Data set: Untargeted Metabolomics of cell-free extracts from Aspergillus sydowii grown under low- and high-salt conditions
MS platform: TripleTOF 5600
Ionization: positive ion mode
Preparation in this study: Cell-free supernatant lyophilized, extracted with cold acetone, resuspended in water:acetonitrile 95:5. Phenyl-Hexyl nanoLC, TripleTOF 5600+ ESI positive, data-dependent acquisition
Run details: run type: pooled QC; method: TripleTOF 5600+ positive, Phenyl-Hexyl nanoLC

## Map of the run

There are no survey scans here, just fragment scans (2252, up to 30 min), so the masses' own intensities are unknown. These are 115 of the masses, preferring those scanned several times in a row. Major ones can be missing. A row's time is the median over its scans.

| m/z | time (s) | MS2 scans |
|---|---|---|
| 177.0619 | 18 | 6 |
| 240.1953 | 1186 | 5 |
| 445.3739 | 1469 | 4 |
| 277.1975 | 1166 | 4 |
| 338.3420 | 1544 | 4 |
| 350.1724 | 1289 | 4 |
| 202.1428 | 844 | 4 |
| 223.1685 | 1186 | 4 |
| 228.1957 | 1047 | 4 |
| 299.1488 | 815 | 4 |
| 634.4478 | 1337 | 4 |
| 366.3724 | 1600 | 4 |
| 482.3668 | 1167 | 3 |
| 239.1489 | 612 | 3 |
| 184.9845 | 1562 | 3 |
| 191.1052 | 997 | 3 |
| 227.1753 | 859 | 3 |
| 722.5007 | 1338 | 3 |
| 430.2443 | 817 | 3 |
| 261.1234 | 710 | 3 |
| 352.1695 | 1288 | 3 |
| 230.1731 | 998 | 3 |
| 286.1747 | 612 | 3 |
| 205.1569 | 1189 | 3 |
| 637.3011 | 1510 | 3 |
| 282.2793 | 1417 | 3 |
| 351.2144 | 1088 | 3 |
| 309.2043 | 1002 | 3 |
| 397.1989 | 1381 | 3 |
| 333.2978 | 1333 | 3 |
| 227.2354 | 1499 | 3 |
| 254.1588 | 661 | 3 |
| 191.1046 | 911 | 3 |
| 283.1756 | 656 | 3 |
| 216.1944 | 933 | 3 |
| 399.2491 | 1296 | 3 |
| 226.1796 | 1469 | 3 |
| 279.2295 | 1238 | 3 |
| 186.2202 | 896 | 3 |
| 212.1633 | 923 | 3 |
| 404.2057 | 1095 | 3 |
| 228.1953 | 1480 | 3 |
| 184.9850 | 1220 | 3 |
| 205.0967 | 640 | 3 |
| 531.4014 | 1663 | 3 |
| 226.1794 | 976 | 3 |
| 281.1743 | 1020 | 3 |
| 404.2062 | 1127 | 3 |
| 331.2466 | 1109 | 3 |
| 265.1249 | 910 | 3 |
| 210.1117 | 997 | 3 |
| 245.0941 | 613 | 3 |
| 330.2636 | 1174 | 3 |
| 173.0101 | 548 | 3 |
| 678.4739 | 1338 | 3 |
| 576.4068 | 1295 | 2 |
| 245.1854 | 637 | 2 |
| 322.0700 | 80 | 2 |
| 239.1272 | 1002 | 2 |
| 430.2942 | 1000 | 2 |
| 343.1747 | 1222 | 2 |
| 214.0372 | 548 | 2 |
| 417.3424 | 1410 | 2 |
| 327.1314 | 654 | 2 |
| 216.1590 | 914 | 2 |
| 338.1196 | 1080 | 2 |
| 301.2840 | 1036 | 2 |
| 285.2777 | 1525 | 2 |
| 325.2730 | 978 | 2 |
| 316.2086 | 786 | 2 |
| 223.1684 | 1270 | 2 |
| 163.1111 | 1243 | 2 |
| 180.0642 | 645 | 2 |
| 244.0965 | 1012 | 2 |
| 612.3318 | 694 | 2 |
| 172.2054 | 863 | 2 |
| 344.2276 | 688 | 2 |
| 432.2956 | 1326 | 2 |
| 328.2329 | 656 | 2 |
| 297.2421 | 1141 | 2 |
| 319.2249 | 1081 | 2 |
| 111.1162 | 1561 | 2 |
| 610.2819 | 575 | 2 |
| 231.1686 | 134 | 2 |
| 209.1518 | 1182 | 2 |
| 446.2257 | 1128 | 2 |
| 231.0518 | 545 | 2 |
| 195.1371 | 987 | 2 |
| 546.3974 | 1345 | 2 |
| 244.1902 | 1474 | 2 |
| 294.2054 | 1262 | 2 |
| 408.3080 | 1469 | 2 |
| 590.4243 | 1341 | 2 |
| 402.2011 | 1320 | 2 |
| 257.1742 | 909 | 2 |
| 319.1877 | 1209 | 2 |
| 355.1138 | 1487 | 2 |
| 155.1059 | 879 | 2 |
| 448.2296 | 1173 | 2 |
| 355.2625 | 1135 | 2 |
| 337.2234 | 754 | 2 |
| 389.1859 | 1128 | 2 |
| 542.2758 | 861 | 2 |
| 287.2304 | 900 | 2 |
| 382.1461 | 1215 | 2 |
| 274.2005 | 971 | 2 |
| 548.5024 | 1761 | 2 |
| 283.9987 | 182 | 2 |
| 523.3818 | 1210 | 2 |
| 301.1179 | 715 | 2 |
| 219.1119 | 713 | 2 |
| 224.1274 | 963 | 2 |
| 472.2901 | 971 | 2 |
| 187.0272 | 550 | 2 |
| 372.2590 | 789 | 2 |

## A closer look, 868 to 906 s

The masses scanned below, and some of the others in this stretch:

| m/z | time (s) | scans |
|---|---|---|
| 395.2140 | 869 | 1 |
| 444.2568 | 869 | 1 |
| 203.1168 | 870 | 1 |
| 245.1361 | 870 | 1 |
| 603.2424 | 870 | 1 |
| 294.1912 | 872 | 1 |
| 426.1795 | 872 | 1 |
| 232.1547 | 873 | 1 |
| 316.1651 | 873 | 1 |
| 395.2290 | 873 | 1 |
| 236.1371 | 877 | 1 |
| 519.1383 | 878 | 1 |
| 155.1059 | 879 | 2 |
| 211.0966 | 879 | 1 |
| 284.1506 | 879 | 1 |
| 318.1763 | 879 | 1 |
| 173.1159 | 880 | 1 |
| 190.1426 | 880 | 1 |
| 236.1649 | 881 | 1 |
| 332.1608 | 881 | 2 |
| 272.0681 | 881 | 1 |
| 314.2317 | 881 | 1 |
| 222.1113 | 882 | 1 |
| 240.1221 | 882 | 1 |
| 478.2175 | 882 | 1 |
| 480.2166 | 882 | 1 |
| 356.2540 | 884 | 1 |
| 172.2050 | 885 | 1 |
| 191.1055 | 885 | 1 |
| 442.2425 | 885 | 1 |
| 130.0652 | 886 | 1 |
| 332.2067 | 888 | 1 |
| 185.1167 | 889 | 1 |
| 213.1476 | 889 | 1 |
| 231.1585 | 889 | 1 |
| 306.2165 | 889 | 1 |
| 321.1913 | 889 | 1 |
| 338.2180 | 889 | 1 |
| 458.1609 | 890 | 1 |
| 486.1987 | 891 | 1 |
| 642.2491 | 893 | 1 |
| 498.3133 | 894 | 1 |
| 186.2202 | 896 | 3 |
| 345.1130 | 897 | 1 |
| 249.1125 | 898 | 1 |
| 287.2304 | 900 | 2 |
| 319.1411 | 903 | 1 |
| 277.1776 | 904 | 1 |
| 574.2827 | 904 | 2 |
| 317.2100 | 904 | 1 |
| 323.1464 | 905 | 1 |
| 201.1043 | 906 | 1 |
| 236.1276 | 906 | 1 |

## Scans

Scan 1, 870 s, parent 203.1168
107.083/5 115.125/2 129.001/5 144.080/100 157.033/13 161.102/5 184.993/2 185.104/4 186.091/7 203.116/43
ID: C12H15N2O+; most likely C12H14N2O as [M+H]+. No structure assigned. Confidence 0.96. Class: Indoles and derivatives.
Chance of each structure for C12H14N2O [M+H]+:
- N-Acetyltryptamine, CC(=O)NCCc1c[nH]c2ccccc12 35%
- other 65%
Assigned peaks:
- 144.080 C10H10N+ loss of C2H5NO
- 186.091 C12H12NO+ loss of NH3
- 203.116 C12H15N2O+ precursor

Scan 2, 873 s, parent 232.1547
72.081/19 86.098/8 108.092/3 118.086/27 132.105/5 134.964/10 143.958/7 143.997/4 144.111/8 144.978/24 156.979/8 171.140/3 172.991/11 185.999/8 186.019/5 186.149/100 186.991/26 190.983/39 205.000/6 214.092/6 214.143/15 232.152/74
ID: The ion is C11H22NO4+. Confidence 0.93. Class: Carboxylic acids and derivatives.
Assigned peaks:
- 72.081 C4H10N+ loss of C7H12O4
- 118.086 C5H12NO2+ loss of C6H10O2
- 186.149 C10H20NO2+ loss of CH2O2
- 214.143 C11H20NO3+ loss of H2O
- 232.152 C11H22NO4+ precursor

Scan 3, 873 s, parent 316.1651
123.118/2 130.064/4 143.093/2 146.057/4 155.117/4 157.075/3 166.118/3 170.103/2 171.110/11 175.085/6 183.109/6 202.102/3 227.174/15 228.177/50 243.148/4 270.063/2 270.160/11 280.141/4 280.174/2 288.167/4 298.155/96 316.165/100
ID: C17H22N3O3+; most likely C17H21N3O3 as [M+H]+. No structure assigned. Confidence 0.95.
Chance of each structure for C17H21N3O3 [M+H]+:
- CC(C)CC1NC(=O)C2CC3(O)c4ccccc4NC3N2C1=O 22%
- CCC(C)C1NC(=O)C2CC3(O)c4ccccc4NC3N2C1=O (in silico) 5%
- other 73%
Assigned peaks:
- 130.064 C9H8N+ loss of C8H14N2O3
- 146.057 C4H8N3O3+ loss of C13H14
- 155.117 C8H15N2O+ loss of C9H7NO2
- 175.085 C10H11N2O+ loss of C7H11NO2
- 243.148 C15H19N2O+ loss of C2H3NO2
- 270.160 C16H20N3O+ loss of CH2O2
- 298.155 C17H20N3O2+ loss of H2O
- 316.165 C17H22N3O3+ precursor

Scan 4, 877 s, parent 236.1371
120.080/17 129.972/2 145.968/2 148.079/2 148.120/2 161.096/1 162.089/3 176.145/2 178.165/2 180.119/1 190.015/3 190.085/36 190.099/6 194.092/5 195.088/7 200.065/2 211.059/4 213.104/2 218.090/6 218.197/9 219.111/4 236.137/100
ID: Losses from the precursor: NH3 to 219.111, C3H6 to 194.092. Candidate ion formulas, none certain: C12H18N3O2+ 0.67. Assuming C12H18N3O2+: fragment formulas: 194.092 C9H12N3O2+, 190.085 C11H12NO2+, 120.080 C8H10N+.

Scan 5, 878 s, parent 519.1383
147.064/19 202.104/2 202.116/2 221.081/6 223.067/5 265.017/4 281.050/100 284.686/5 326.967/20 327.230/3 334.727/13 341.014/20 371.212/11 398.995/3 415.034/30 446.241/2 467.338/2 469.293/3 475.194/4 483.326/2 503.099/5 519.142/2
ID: Reads as siloxane background ion. Confidence 0.95.

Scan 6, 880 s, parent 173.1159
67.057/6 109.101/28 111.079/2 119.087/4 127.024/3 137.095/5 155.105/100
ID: The ion is C9H17O3+. A better scan would help confirm this.

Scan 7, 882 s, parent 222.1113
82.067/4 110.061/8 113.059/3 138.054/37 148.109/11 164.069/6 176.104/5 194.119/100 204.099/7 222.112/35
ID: C12H16NO3+; most likely C12H15NO3 as [M+H]+. No structure assigned. Confidence 0.79.
Assigned peaks:
- 110.061 C6H8NO+ loss of C6H8O2
- 138.054 C7H8NO2+ loss of C5H8O
- 194.119 C11H16NO2+ loss of CO
- 222.112 C12H16NO3+ precursor

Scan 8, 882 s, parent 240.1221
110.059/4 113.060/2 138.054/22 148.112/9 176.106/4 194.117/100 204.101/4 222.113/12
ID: C12H18NO4+; most likely C12H17NO4 as [M+H]+. No structure assigned. Confidence 0.98.
Assigned peaks:
- 110.059 C6H8NO+ loss of C6H10O3
- 138.054 C7H8NO2+ loss of C5H10O2
- 148.112 C10H14N+ loss of C2H4O4
- 194.117 C11H16NO2+ loss of CH2O2
- 222.113 C12H16NO3+ loss of H2O

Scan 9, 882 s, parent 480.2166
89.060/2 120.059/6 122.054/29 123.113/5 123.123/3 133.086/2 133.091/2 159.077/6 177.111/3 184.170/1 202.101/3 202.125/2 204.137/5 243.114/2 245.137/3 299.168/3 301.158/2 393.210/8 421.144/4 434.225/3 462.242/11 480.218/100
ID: Losses from the precursor: C3H9N to 421.144. By mass alone: 89.060 C4H9O2+.

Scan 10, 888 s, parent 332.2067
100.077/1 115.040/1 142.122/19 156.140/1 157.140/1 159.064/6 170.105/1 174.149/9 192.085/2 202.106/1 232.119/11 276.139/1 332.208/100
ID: Ion formula probably C16H30NO6+. Confidence 0.83.
Assigned peaks:
- 142.122 C8H16NO+ loss of C8H14O5
- 156.140 C9H18NO+ loss of C7H12O5
- 159.064 C7H11O4+ loss of C9H19NO2
- 174.149 C9H20NO2+ loss of C7H10O4
- 232.119 C10H18NO5+ loss of C6H12O
- 332.208 C16H30NO6+ precursor

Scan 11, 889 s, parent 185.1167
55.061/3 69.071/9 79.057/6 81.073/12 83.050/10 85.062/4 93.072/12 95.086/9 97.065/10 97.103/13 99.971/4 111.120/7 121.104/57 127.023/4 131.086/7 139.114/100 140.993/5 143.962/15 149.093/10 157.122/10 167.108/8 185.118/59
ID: The ion is C10H17O3+. A better scan would help confirm this.

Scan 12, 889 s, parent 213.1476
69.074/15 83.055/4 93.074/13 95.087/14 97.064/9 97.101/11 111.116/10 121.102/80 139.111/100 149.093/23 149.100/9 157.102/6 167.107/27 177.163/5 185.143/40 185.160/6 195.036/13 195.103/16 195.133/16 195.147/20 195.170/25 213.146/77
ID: C12H21O3+; most likely C12H20O3 as [M+H]+. No structure assigned. Confidence 0.72.
Assigned peaks:
- 97.064 C6H9O+ loss of C6H12O2
- 97.101 C7H13+ loss of C5H8O3
- 111.116 C8H15+ loss of C4H6O3
- 121.102 C9H13+ loss of C3H8O3
- 139.111 C9H15O+ loss of C3H6O2
- 167.107 C10H15O2+ loss of C2H6O

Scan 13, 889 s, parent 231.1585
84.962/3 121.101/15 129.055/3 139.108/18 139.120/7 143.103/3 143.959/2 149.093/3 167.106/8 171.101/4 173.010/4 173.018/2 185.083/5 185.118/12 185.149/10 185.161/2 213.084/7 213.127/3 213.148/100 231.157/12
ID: The ion is C12H23O4+. Another ion of the same compound would help confirm this. Confidence 0.95.
Assigned peaks:
- 121.101 C9H13+
- 167.106 C10H15O2+
- 171.101 C9H15O3+ loss of C3H8O
- 185.118 C10H17O3+ loss of C2H6O
- 213.148 C12H21O3+ loss of H2O
- 231.157 C12H23O4+ precursor

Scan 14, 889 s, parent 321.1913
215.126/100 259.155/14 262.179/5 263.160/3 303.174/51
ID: C15H29O7+; most likely C15H28O7 as [M+H]+. No structure assigned. Confidence 0.97.
Chance of each structure for C15H28O7 [M+H]+:
- O=C(O)CCCCCCCC(=O)OCCOCCOCCO (in silico) 20%
- O=C(CCCCCCCC(=O)OCCOCCO)OCCO (in silico) 3%
- other 77%
Assigned peaks:
- 215.126 C11H19O4+ loss of C4H10O3
- 259.155 C13H23O5+ loss of C2H6O2

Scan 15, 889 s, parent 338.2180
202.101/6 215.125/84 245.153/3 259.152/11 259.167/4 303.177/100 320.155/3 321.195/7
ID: Elutes with scan 14, and together they fit one molecule, C15H28O7, as [M+H]+ there and [M+NH4]+ here. The ion is then C15H32NO7+.

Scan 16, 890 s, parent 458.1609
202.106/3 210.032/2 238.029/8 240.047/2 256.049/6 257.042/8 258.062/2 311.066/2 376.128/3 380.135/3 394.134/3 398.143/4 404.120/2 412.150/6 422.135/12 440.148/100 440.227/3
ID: Level 4: C20H20FN7O5 | [M+H]+.
Assigned peaks:
- 422.135 C20H17FN7O3+ loss of 2 H2O
- 440.148 C20H19FN7O4+ loss of H2O

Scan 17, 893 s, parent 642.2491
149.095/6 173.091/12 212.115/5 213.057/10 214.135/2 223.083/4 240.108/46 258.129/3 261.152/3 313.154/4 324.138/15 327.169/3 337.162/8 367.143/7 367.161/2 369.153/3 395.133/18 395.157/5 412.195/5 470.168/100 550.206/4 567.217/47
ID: C26H40N7O10S+; most likely C26H39N7O10S as [M+H]+. No structure assigned. Confidence 0.78.
Chance of each structure for C26H39N7O10S [M+H]+:
- COc1cc(C)c(S(=O)(=O)NC(N)=NCCCC(NC(=O)N2CCCC2C(=O)NCC(=O)O)C(=O)NCC(=O)O)c(C)c1C (in silico) 16%
- other 84%
Assigned peaks:
- 149.095 C10H13O+
- 173.091 C7H13N2O3+

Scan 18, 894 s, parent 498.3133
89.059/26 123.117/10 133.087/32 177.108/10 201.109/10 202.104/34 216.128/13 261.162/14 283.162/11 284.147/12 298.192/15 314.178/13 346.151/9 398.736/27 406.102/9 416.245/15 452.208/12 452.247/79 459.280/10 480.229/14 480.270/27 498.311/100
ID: By mass alone: 123.117 C9H15+, 89.059 C4H9O2+.

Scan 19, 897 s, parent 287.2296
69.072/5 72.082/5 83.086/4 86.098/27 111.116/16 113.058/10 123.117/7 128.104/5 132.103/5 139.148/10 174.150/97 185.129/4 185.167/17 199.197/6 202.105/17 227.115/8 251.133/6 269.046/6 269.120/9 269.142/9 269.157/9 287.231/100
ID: C15H31N2O3+; most likely C15H30N2O3 as [M+H]+. No structure assigned. A better scan would help confirm this. Confidence 0.72.
Assigned peaks:
- 72.082 C4H10N+
- 83.086 C6H11+
- 111.116 C8H15+ loss of C7H16N2O3
- 123.117 C9H15+ loss of C6H16N2O3
- 132.103 C6H14NO2+ loss of C9H17NO
- 139.148 C10H19+ loss of C5H12N2O3
- 174.150 C9H20NO2+ loss of C6H11NO
- 287.231 C15H31N2O3+ precursor

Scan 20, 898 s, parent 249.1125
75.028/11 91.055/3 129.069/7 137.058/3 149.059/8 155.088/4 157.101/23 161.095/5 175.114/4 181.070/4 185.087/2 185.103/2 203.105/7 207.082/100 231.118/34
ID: Ion formula probably C14H17O4+. This spectrum alone may not be enough to confirm it. Some main peaks are unassigned, so the spectrum may be mixed.

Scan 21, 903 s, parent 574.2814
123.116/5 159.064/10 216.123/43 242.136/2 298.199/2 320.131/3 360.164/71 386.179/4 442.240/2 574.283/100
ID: Ion formula probably C27H44NO12+. Confidence 0.78.
Assigned peaks:
- 123.116 C9H15+
- 159.064 C7H11O4+
- 216.123 C10H18NO4+
- 360.164 C16H26NO8+
- 574.283 C27H44NO12+ precursor

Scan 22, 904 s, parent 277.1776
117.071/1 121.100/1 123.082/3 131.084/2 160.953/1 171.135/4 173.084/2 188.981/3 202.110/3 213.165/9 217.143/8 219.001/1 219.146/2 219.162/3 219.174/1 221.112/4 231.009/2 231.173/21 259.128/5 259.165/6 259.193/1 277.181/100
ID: Ion formula probably C17H25O3+.

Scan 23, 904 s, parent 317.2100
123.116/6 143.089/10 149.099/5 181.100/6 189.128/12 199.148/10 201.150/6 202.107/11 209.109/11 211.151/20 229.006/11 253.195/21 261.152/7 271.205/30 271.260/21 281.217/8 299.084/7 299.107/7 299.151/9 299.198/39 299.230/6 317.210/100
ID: C20H29O3+; most likely C20H28O3 as [M+H]+. No structure assigned.

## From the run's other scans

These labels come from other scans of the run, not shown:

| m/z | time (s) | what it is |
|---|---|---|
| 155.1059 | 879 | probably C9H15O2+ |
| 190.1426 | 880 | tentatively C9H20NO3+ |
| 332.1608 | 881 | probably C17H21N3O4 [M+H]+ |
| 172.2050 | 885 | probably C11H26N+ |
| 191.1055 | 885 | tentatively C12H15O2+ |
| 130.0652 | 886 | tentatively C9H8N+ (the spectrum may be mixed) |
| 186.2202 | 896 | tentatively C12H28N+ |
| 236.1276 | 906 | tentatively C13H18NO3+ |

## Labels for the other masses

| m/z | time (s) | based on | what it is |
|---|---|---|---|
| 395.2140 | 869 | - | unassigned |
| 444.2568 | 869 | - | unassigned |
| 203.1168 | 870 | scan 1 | probably C12H14N2O [M+H]+ |
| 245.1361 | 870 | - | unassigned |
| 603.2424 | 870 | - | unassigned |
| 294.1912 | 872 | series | likely an ethoxylated polymer, one of a series with steps of C2H4O |
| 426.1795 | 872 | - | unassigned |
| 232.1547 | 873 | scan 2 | C11H22NO4+ |
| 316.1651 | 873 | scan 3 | probably C17H21N3O3 [M+H]+ |
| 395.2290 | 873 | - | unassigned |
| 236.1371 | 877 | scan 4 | unassigned |
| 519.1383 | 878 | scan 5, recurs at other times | probably a siloxane background ion (perhaps background, or a peak's tail) |
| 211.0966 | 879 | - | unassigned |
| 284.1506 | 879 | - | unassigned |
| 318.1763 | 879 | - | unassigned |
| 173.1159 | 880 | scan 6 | probably C9H17O3+ |
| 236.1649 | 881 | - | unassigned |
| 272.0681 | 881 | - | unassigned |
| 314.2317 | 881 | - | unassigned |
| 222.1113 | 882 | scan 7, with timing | probably [M+H-H2O]+ of the molecule that gives 240.1221 (C12H17NO4) |
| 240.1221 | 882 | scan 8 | probably C12H17NO4 [M+H]+ |
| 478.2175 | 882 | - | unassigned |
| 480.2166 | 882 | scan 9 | unassigned |
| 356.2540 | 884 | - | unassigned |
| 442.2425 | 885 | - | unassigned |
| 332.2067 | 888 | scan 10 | tentatively C16H30NO6+ |
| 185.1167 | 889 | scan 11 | probably C10H17O3+ |
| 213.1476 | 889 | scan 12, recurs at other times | probably C12H20O3 [M+H]+ (perhaps background, or a peak's tail) |
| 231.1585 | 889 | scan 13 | probably C12H23O4+ |
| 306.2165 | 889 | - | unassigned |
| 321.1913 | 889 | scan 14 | probably C15H28O7 [M+H]+ |
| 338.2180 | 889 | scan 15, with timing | probably [M+NH4]+ of the molecule that gives 321.1913 (C15H28O7) |
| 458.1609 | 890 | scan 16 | probably C20H20FN7O5 [M+H]+ |
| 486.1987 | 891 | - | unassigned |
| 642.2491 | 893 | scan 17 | probably C26H39N7O10S [M+H]+ |
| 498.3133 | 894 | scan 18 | unassigned |
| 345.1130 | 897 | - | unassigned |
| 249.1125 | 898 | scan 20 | tentatively C14H17O4+ (the spectrum may be mixed) |
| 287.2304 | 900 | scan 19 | probably C15H30N2O3 [M+H]+ |
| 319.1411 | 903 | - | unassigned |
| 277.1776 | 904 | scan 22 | tentatively C17H25O3+ |
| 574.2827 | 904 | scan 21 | tentatively C27H44NO12+ |
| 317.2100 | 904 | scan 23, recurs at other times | probably C20H28O3 [M+H]+ (perhaps background, or a peak's tail) |
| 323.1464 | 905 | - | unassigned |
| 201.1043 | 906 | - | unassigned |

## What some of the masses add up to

- At 882 s, 2 masses probably come from one molecule, C12H17NO4: 240.1221 [M+H]+ and 222.1113 [M+H-H2O]+.
- At 889 s, 2 masses probably come from one molecule, C15H28O7: 321.1913 [M+H]+ and 338.2180 [M+NH4]+.